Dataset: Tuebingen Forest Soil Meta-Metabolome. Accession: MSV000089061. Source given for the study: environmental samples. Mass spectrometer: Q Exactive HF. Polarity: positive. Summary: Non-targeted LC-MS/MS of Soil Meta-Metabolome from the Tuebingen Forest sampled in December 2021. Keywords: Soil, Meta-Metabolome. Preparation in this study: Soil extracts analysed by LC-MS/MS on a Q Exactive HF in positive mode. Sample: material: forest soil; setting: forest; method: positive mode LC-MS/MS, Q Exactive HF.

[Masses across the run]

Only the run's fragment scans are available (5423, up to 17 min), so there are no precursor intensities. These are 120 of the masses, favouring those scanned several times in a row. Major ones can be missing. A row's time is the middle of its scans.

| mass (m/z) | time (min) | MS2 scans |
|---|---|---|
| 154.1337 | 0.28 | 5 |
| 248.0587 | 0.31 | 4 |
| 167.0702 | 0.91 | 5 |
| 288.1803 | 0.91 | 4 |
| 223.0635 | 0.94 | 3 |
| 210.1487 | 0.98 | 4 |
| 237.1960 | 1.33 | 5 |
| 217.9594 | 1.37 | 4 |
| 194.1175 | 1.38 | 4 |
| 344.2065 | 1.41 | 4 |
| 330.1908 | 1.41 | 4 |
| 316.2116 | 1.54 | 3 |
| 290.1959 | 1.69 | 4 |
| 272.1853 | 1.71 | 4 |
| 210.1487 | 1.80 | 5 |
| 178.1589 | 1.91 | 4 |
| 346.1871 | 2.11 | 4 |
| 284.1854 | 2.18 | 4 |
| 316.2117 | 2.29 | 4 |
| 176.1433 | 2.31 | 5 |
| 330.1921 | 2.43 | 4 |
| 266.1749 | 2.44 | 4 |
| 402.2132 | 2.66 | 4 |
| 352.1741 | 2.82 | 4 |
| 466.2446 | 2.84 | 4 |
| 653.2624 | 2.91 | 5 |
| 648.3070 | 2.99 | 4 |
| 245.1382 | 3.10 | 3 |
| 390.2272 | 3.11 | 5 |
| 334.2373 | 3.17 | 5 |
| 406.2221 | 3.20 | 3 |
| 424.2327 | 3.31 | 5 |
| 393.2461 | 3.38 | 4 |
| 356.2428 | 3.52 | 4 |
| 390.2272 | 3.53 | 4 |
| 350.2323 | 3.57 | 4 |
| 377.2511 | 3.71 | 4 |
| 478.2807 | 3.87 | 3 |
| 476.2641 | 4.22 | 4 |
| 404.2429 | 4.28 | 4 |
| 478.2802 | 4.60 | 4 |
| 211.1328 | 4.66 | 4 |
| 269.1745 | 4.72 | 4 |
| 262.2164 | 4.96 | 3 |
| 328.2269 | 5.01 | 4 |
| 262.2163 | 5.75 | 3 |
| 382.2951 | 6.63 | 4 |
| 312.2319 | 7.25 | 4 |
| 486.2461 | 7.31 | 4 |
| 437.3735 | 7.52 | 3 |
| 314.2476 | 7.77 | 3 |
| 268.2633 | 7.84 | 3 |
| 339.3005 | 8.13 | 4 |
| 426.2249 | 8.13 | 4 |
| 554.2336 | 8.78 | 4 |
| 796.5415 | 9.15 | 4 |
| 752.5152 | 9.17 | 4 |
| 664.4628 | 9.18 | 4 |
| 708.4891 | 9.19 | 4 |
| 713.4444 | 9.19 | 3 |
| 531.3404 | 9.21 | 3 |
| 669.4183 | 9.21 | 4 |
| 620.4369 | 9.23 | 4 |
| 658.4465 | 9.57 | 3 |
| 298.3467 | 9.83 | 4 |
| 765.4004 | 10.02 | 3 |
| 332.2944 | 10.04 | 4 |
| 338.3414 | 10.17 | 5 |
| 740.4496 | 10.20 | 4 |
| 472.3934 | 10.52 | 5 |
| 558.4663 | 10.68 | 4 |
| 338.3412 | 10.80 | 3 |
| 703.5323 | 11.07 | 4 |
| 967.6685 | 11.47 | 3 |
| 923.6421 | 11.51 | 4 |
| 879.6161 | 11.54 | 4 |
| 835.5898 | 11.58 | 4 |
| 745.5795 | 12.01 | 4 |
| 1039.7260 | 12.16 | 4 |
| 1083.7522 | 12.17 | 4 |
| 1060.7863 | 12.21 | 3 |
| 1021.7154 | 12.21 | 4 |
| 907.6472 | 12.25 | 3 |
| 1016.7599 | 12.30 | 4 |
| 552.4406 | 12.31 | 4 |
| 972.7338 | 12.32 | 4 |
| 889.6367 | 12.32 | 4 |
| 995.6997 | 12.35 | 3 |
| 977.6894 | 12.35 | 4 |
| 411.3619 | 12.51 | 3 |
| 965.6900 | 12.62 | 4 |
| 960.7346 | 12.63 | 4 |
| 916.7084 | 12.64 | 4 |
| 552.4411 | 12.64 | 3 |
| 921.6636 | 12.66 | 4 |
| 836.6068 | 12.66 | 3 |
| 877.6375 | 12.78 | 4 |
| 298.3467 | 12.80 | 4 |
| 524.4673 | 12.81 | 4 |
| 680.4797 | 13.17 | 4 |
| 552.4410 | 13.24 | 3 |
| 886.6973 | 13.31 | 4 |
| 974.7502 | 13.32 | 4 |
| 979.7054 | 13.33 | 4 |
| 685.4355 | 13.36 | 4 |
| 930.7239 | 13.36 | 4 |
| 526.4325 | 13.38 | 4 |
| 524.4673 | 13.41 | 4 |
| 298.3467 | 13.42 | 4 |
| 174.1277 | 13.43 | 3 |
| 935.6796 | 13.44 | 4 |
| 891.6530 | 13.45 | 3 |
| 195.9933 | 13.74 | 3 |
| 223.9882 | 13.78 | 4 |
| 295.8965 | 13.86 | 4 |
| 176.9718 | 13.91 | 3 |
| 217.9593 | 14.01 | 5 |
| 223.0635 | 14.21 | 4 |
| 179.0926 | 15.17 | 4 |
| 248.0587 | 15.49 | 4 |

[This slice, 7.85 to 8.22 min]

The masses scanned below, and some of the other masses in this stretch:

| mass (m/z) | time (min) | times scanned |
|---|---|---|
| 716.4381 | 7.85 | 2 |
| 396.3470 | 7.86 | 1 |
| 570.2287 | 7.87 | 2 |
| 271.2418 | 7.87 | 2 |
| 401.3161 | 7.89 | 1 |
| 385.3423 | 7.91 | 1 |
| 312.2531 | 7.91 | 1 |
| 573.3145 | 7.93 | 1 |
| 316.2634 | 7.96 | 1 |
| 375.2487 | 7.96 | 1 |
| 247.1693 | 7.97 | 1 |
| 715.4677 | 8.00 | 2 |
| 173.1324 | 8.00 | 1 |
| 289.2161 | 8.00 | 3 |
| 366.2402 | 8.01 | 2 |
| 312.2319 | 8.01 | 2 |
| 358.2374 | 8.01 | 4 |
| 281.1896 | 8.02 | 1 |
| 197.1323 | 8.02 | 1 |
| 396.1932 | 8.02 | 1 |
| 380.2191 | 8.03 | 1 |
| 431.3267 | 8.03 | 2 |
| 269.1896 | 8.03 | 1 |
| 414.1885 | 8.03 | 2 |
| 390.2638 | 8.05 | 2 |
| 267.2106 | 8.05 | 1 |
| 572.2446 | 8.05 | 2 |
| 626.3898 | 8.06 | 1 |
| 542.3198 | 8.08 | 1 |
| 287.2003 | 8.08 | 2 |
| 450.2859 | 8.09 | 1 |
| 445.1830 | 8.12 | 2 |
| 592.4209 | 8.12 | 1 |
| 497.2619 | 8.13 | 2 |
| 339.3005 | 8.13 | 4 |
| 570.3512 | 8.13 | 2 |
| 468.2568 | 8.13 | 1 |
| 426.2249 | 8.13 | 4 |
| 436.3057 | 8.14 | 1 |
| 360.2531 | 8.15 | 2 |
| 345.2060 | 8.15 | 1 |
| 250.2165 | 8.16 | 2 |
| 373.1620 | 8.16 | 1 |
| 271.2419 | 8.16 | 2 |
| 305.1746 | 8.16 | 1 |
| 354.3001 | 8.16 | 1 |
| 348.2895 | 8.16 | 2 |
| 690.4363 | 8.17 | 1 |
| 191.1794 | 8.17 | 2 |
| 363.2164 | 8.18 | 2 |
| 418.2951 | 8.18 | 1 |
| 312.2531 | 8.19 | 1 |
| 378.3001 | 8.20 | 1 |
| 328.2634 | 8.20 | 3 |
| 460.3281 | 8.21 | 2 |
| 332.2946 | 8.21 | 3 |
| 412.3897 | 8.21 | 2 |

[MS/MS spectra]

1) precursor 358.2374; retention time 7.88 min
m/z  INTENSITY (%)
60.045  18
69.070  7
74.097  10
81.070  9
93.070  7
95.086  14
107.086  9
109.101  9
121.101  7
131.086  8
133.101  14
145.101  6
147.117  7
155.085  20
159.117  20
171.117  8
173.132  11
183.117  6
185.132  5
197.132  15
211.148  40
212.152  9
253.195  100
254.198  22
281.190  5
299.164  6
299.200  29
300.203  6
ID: Composition C22H32NO3+; not identified further. Estimated probability 0.99. Likely class: Prenol lipids.
Peaks: 60.045 C2H6NO+ | 69.070 C5H9+ | 74.097 C4H12N+ | 81.070 C6H9+ | 93.070 C7H9+ | 95.086 C7H11+ | 107.086 C8H11+ | 109.101 C8H13+ | 155.085 C12H11+ | 183.117 C14H15+ | 185.132 C14H17+ | 197.132 C15H17+ | 211.148 C16H19+ | 253.195 C19H25+ | 281.190 C20H25O+ loss of C2H7NO2 | 299.164 C19H23O3+ loss of C3H9N

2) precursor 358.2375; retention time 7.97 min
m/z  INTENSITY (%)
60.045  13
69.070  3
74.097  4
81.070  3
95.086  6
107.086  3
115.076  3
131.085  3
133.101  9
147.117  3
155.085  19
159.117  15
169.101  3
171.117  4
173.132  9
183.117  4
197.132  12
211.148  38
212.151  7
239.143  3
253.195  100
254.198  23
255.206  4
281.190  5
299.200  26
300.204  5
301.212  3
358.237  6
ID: C22H32NO3+; most likely C22H31NO3 as [M+H]+. No structure assigned. Estimated probability 0.88.
Candidates for C22H31NO3 [M+H]+, with the chance of each: 0.12 CC(=O)NC1CC2C(C)(C(=O)O)CCCC2(C)c2ccc(C(C)C)cc21 (in silico) | 0.88 not listed
Peaks: 60.045 C2H6NO+ | 95.086 C7H11+ | 155.085 C12H11+ | 197.132 C15H17+ | 211.148 C16H19+ | 253.195 C19H25+ | 281.190 C20H25O+ loss of C2H7NO2 | 299.200 C20H27O2+ loss of C2H5NO | 358.237 C22H32NO3+ precursor

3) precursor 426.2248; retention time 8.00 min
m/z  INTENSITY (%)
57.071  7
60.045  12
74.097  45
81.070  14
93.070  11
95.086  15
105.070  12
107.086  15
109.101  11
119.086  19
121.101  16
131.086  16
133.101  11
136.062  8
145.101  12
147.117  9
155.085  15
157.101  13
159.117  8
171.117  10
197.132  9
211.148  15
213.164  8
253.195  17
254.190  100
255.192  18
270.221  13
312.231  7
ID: Composition C23H33NNaO5+; not identified further. This ion alone may not settle the call. Estimated probability 0.94.
Peaks: 57.071 C4H9+ | 60.045 C2H6NO+ | 74.097 C4H12N+ | 81.070 C6H9+ | 93.070 C7H9+ | 95.086 C7H11+ | 105.070 C8H9+ | 107.086 C8H11+ | 109.101 C8H13+ | 119.086 C9H11+ | 155.085 C12H11+ | 197.132 C15H17+ | 211.148 C16H19+ | 213.164 C16H21+ | 253.195 C19H25+ | 254.190 C18H24N+ | 270.221 C19H28N+ | 312.231 C19H31NNaO+

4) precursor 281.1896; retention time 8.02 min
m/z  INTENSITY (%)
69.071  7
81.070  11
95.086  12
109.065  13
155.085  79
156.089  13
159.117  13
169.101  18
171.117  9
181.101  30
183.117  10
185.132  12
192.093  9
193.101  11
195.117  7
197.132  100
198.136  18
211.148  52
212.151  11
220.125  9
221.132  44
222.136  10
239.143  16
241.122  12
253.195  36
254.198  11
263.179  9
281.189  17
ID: Composition C20H25O+; not identified further. Estimated probability 1.00. Likely class: Prenol lipids.
Peaks: 69.071 C5H9+ | 81.070 C6H9+ | 95.086 C7H11+ | 109.065 C7H9O+ | 155.085 C12H11+ | 169.101 C13H13+ | 181.101 C14H13+ | 183.117 C14H15+ loss of C6H10O | 185.132 C14H17+ loss of C6H8O | 193.101 C15H13+ loss of C5H12O | 195.117 C15H15+ loss of C5H10O | 197.132 C15H17+ loss of C5H8O | 211.148 C16H19+ loss of C4H6O | 221.132 C17H17+ loss of C3H8O | 239.143 C17H19O+ loss of C3H6 | 253.195 C19H25+ loss of CO | 263.179 C20H23+ loss of H2O | 281.189 C20H25O+ precursor

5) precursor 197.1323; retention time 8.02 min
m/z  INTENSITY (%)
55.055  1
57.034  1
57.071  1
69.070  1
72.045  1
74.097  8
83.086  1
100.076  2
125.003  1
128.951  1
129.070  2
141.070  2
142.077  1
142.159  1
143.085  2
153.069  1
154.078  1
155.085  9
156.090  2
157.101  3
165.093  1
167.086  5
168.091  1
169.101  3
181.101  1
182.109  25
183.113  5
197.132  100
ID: Composition C15H17+; not identified further. Estimated probability 0.96.
Peaks: 57.071 C4H9+ | 83.086 C6H11+ | 129.070 C10H9+ loss of C5H8 | 141.070 C11H9+ loss of C4H8 | 143.085 C11H11+ loss of C4H6 | 155.085 C12H11+ loss of C3H6 | 167.086 C13H11+ loss of C2H6 | 169.101 C13H13+ loss of C2H4 | 182.109 C14H14+• | 197.132 C15H17+ precursor

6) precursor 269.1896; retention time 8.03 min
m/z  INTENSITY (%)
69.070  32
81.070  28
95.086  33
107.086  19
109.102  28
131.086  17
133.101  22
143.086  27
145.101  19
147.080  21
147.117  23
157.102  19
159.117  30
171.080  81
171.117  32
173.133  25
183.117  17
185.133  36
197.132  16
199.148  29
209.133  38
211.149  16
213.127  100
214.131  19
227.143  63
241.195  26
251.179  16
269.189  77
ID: Composition C19H25O+; not identified further. Estimated probability 1.00.
Peaks: 69.070 C5H9+ | 81.070 C6H9+ | 95.086 C7H11+ | 107.086 C8H11+ | 109.102 C8H13+ | 143.086 C11H11+ | 147.080 C10H11O+ | 171.080 C12H11O+ loss of C7H14 | 183.117 C14H15+ loss of C5H10O | 185.133 C14H17+ loss of C5H8O | 197.132 C15H17+ loss of C4H8O | 199.148 C15H19+ loss of C4H6O | 209.133 C16H17+ loss of C3H8O | 211.149 C16H19+ loss of C3H6O | 213.127 C15H17O+ loss of C4H8 | 227.143 C16H19O+ loss of C3H6 | 241.195 C18H25+ loss of CO | 251.179 C19H23+ loss of H2O | 269.189 C19H25O+ precursor

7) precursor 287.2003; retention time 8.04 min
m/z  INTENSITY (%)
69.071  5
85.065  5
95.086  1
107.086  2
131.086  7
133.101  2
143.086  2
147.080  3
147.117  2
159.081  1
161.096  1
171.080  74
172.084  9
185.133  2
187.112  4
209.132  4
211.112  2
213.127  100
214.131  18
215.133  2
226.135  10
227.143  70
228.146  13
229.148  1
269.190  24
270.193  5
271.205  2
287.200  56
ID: C19H27O2+; most likely C19H26O2 as [M+H]+. No structure assigned. Estimated probability 0.85.
Candidates for C19H26O2 [M+H]+, with the chance of each: 0.06 1,12-dihydroxy-20-norabieta-5(10),8,11,13-tetraene, CC(C)c1cc2c(cc1O)C1=C(CC2)C(C)(C)CCC1O | 0.05 COc1cc2c(cc1C(C)C)C=C1C(C)(O)CCCC12C | 0.89 not listed
Peaks: 69.071 C5H9+ | 85.065 C5H9O+ | 171.080 C12H11O+ | 213.127 C15H17O+ loss of C4H10O | 227.143 C16H19O+ loss of C3H8O | 269.190 C19H25O+ loss of H2O | 287.200 C19H27O2+ precursor

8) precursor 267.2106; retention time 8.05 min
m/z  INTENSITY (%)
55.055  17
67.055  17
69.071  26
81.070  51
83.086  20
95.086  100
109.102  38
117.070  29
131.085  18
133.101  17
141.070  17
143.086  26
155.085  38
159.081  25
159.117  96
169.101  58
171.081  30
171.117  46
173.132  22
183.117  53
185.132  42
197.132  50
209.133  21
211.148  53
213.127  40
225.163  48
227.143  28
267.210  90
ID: Composition C20H27+; not identified further. Estimated probability 1.00.
Peaks: 55.055 C4H7+ | 67.055 C5H7+ | 69.071 C5H9+ | 81.070 C6H9+ | 83.086 C6H11+ | 95.086 C7H11+ | 109.102 C8H13+ | 117.070 C9H9+ | 141.070 C11H9+ | 143.086 C11H11+ | 155.085 C12H11+ | 169.101 C13H13+ loss of C7H14 | 183.117 C14H15+ loss of C6H12 | 185.132 C14H17+ loss of C6H10 | 197.132 C15H17+ loss of C5H10 | 209.133 C16H17+ loss of C4H10 | 211.148 C16H19+ loss of C4H8 | 225.163 C17H21+ loss of C3H6 | 267.210 C20H27+ precursor

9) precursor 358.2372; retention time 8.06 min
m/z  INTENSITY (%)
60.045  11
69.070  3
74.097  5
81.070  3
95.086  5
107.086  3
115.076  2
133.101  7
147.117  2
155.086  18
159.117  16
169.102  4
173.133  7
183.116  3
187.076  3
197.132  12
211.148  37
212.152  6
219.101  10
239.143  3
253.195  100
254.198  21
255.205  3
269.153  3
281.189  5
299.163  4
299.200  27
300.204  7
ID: C22H32NO3+; most likely C22H31NO3 as [M+H]+. No structure assigned. Estimated probability 0.88.
Candidates for C22H31NO3 [M+H]+, with the chance of each: 0.12 CC(=O)NC1CC2C(C)(C(=O)O)CCCC2(C)c2ccc(C(C)C)cc21 (in silico) | 0.88 not listed
Peaks: 60.045 C2H6NO+ | 74.097 C4H12N+ | 95.086 C7H11+ | 155.086 C12H11+ | 197.132 C15H17+ | 211.148 C16H19+ | 219.101 C13H15O3+ | 253.195 C19H25+

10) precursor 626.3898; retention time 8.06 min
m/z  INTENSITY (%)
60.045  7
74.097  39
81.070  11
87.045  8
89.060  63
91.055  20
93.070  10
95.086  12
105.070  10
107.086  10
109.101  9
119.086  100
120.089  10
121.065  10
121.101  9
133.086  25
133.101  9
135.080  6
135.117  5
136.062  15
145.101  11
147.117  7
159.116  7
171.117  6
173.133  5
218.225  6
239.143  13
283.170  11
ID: Ion formula probably C33H56NO10+. The call may need more than this one scan. Estimated probability 0.68.
Peaks: 81.070 C6H9+ | 87.045 C4H7O2+ | 89.060 C4H9O2+ | 91.055 C7H7+ | 93.070 C7H9+ | 95.086 C7H11+ | 105.070 C8H9+ | 107.086 C8H11+ | 109.101 C8H13+ | 119.086 C9H11+ | 121.065 C8H9O+ | 135.080 C9H11O+ | 239.143 C17H19O+ | 283.170 C19H23O2+

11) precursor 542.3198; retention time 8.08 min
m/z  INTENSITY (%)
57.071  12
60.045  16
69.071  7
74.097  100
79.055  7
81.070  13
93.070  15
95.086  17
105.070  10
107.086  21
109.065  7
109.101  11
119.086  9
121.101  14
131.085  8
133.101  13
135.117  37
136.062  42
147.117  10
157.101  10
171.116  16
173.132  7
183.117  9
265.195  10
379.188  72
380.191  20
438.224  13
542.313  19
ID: Small ions: 119.086 C9H11+, 109.101 C8H13+, 109.065 C7H9O+, 107.086 C8H11+, 105.070 C8H9+, 95.086 C7H11+, 93.070 C7H9+, 81.070 C6H9+, 79.055 C6H7+, 74.097 C4H12N+. No confident formula. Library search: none.

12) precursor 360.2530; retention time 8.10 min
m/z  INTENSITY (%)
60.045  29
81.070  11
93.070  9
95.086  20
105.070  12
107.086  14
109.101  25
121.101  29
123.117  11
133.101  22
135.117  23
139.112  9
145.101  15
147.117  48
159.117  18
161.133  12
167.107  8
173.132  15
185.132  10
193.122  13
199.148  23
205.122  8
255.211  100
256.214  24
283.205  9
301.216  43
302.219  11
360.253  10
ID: C22H34NO3+; most likely C22H33NO3 as [M+H]+. No structure assigned. Estimated probability 0.96.
Peaks: 60.045 C2H6NO+ | 81.070 C6H9+ | 93.070 C7H9+ | 95.086 C7H11+ | 105.070 C8H9+ | 107.086 C8H11+ | 109.101 C8H13+ | 139.112 C9H15O+ | 161.133 C12H17+ | 167.107 C10H15O2+ | 185.132 C14H17+ | 193.122 C12H17O2+ | 199.148 C15H19+ | 205.122 C13H17O2+ | 255.211 C19H27+ | 283.205 C20H27O+ loss of C2H7NO2 | 301.216 C20H29O2+ loss of C2H5NO | 360.253 C22H34NO3+ precursor

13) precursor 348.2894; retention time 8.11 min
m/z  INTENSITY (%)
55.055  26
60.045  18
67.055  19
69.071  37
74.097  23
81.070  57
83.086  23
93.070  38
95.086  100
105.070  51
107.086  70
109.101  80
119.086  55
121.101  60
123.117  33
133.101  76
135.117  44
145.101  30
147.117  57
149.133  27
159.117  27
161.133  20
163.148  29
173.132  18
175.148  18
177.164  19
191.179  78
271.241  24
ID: Composition C22H38NO2+; not identified further. Estimated probability 0.96.
Peaks: 55.055 C4H7+ | 60.045 C2H6NO+ | 67.055 C5H7+ | 69.071 C5H9+ | 74.097 C4H12N+ | 81.070 C6H9+ | 83.086 C6H11+ | 93.070 C7H9+ | 95.086 C7H11+ | 105.070 C8H9+ | 107.086 C8H11+ | 109.101 C8H13+ | 119.086 C9H11+ | 149.133 C11H17+ | 161.133 C12H17+ | 163.148 C12H19+ | 175.148 C13H19+ | 177.164 C13H21+ | 191.179 C14H23+

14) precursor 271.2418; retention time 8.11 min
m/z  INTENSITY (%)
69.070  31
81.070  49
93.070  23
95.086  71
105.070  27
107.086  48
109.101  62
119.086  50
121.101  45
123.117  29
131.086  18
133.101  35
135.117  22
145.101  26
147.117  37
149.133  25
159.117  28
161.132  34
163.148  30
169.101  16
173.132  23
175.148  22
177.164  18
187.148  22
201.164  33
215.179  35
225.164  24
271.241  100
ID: Composition C20H31+; not identified further. Estimated probability 1.00.
Peaks: 69.070 C5H9+ | 81.070 C6H9+ | 93.070 C7H9+ | 95.086 C7H11+ | 105.070 C8H9+ | 107.086 C8H11+ | 109.101 C8H13+ | 119.086 C9H11+ | 149.133 C11H17+ | 161.132 C12H17+ | 163.148 C12H19+ | 175.148 C13H19+ loss of C7H12 | 177.164 C13H21+ loss of C7H10 | 187.148 C14H19+ loss of C6H12 | 201.164 C15H21+ loss of C5H10 | 215.179 C16H23+ loss of C4H8 | 271.241 C20H31+ precursor

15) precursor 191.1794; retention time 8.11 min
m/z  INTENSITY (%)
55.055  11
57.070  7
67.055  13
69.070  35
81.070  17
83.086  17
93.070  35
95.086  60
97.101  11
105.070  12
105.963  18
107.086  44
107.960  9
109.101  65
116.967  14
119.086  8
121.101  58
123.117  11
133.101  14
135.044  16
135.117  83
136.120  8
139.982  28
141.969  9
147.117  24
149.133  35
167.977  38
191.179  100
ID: Composition C14H23+; not identified further. Estimated probability 1.00.
Peaks: 55.055 C4H7+ | 57.070 C4H9+ | 67.055 C5H7+ | 69.070 C5H9+ | 81.070 C6H9+ | 83.086 C6H11+ | 93.070 C7H9+ loss of C7H14 | 95.086 C7H11+ loss of C7H12 | 97.101 C7H13+ loss of C7H10 | 105.070 C8H9+ loss of C6H14 | 107.086 C8H11+ loss of C6H12 | 109.101 C8H13+ loss of C6H10 | 119.086 C9H11+ loss of C5H12 | 149.133 C11H17+ loss of C3H6 | 191.179 C14H23+ precursor

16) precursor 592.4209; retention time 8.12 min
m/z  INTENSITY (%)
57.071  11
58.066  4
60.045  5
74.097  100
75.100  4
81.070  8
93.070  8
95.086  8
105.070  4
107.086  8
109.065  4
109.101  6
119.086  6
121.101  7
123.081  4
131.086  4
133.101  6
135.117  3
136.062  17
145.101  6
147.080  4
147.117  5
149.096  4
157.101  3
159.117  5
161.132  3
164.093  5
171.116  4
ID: Small ions: 164.093 C7H10N5+, 119.086 C9H11+, 109.101 C8H13+, 107.086 C8H11+, 95.086 C7H11+, 93.070 C7H9+, 81.070 C6H9+, 74.097 C4H12N+. No confident formula. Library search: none.

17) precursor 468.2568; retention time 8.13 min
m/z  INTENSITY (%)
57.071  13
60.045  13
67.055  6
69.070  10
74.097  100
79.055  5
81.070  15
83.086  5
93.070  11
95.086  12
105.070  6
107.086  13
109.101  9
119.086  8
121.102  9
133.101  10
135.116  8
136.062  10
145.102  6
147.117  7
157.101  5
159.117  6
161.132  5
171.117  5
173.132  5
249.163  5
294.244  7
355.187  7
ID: Ion formula probably C22H39NNaO8+. This ion alone may not settle the call. Estimated probability 0.76.
Peaks: 57.071 C4H9+ | 60.045 C2H6NO+ | 67.055 C5H7+ | 69.070 C5H9+ | 74.097 C4H12N+ | 79.055 C6H7+ | 81.070 C6H9+ | 83.086 C6H11+ | 93.070 C7H9+ | 95.086 C7H11+ | 105.070 C8H9+ | 107.086 C8H11+ | 109.101 C8H13+ | 119.086 C9H11+ | 161.132 C12H17+ | 294.244 C18H32NO2+

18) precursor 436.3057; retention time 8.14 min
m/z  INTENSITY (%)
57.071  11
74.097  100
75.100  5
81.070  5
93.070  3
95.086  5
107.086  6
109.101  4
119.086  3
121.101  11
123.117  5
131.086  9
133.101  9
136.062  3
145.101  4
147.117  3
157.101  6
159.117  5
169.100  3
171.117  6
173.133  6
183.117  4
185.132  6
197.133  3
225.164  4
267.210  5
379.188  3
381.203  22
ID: Ion formula probably C25H42NO5+. Estimated probability 0.79.
Peaks: 57.071 C4H9+ | 74.097 C4H12N+ | 81.070 C6H9+ | 95.086 C7H11+ | 107.086 C8H11+ | 109.101 C8H13+ | 185.132 C14H17+

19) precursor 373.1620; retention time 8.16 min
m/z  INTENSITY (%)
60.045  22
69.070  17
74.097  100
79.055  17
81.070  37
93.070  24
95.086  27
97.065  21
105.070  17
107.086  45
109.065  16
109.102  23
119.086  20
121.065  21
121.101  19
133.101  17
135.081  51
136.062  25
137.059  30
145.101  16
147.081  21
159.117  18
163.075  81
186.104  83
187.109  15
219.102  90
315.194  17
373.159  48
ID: Ion formula probably C19H26NaO6+. Estimated probability 0.65.
Peaks: 69.070 C5H9+ | 79.055 C6H7+ | 81.070 C6H9+ | 93.070 C7H9+ | 95.086 C7H11+ | 97.065 C6H9O+ | 105.070 C8H9+ | 107.086 C8H11+ | 109.065 C7H9O+ | 109.102 C8H13+ | 119.086 C9H11+ | 121.065 C8H9O+ | 135.081 C9H11O+ | 137.059 C8H9O2+ | 147.081 C10H11O+ | 163.075 C10H11O2+ | 186.104 C13H14O+• | 219.102 C13H15O3+ | 373.159 C19H26NaO6+ precursor

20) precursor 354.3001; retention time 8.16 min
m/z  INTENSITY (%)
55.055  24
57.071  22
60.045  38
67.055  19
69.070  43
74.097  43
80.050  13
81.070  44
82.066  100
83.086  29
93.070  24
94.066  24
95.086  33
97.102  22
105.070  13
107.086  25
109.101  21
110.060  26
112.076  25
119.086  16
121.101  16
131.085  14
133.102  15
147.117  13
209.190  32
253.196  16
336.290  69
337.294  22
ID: C21H40NO3+; most likely C21H39NO3 as [M+H]+. No structure assigned. Estimated probability 0.84.
Peaks: 55.055 C4H7+ | 57.071 C4H9+ | 60.045 C2H6NO+ | 67.055 C5H7+ | 69.070 C5H9+ | 74.097 C4H12N+ | 80.050 C5H6N+ | 81.070 C6H9+ | 82.066 C5H8N+ | 83.086 C6H11+ | 93.070 C7H9+ | 94.066 C6H8N+ | 95.086 C7H11+ | 97.102 C7H13+ | 105.070 C8H9+ | 107.086 C8H11+ | 109.101 C8H13+ | 110.060 C6H8NO+ | 112.076 C6H10NO+ | 119.086 C9H11+ | 209.190 C14H25O+ | 336.290 C21H38NO2+ loss of H2O

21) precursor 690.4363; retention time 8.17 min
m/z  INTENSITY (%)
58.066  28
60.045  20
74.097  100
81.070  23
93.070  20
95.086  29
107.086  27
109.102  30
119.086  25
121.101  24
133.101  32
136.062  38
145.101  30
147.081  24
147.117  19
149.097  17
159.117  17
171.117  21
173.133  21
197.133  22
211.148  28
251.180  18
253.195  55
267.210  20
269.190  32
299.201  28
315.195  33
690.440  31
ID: Small ions: 149.097 C10H13O+, 119.086 C9H11+, 109.102 C8H13+, 107.086 C8H11+, 95.086 C7H11+, 93.070 C7H9+, 81.070 C6H9+. No confident formula. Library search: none.

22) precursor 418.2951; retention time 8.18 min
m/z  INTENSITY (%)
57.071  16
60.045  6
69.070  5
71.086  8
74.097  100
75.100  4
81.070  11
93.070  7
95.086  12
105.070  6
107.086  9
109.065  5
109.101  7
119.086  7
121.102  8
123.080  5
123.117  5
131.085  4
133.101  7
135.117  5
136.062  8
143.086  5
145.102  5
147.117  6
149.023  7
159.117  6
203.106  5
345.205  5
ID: Composition C25H40NO4+; not identified further. Estimated probability 0.99. Likely class: Prenol lipids.
Peaks: 57.071 C4H9+ | 69.070 C5H9+ | 71.086 C5H11+ | 81.070 C6H9+ | 93.070 C7H9+ | 95.086 C7H11+ | 105.070 C8H9+ | 107.086 C8H11+ | 109.065 C7H9O+ | 109.101 C8H13+ | 119.086 C9H11+ | 123.080 C8H11O+ | 143.086 C11H11+ | 149.023 C8H5O3+ | 203.106 C13H15O2+

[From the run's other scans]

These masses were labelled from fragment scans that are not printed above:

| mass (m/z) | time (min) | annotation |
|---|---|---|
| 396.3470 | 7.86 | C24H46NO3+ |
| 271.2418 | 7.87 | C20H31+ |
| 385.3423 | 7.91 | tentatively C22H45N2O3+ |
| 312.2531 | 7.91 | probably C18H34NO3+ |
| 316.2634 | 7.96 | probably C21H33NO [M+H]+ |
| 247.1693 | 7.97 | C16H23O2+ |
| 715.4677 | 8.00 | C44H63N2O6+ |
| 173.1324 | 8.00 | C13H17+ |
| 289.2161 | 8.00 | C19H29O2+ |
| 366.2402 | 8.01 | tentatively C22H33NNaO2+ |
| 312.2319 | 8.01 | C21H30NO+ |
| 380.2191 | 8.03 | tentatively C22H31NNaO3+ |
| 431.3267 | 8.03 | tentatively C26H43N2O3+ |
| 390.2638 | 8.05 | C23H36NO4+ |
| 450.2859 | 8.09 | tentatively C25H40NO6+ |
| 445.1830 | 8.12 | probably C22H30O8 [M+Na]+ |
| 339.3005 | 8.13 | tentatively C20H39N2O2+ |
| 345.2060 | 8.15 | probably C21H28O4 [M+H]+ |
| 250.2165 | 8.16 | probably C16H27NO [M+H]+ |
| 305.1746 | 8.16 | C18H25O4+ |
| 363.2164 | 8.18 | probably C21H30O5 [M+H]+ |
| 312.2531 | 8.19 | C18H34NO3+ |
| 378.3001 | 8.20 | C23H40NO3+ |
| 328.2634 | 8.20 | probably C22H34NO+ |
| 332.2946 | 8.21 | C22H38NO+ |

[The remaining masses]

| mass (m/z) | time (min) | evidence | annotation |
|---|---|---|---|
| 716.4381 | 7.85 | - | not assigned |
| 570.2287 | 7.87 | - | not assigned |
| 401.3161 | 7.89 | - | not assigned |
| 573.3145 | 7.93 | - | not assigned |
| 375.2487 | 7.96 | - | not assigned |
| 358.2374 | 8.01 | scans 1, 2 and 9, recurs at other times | probably C22H31NO3 [M+H]+ (perhaps background, or a peak's tail) |
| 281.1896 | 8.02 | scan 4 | C20H25O+ |
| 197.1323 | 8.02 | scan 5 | C15H17+ |
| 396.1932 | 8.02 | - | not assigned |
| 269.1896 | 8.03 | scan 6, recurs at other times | C19H25O+ (perhaps background, or a peak's tail) |
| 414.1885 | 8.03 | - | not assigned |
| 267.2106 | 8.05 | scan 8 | C20H27+ |
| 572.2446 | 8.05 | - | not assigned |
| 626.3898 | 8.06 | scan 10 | tentatively C33H56NO10+ |
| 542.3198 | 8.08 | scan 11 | not assigned |
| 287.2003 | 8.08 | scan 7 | probably C19H26O2 [M+H]+ |
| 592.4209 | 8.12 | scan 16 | not assigned |
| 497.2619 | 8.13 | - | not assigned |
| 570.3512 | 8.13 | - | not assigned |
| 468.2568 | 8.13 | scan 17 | tentatively C22H39NNaO8+ |
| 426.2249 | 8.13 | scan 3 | probably C23H33NNaO5+ |
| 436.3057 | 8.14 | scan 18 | tentatively C25H42NO5+ |
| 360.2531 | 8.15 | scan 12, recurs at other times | probably C22H33NO3 [M+H]+ (perhaps background, or a peak's tail) |
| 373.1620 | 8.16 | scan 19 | tentatively C19H26NaO6+ |
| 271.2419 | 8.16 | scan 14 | C20H31+ |
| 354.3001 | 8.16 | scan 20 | probably C21H39NO3 [M+H]+ |
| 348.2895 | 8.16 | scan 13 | C22H38NO2+ |
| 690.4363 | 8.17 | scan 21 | not assigned |
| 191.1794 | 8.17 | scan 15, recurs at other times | C14H23+ (perhaps background, or a peak's tail) |
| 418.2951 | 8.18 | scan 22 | C25H40NO4+ |
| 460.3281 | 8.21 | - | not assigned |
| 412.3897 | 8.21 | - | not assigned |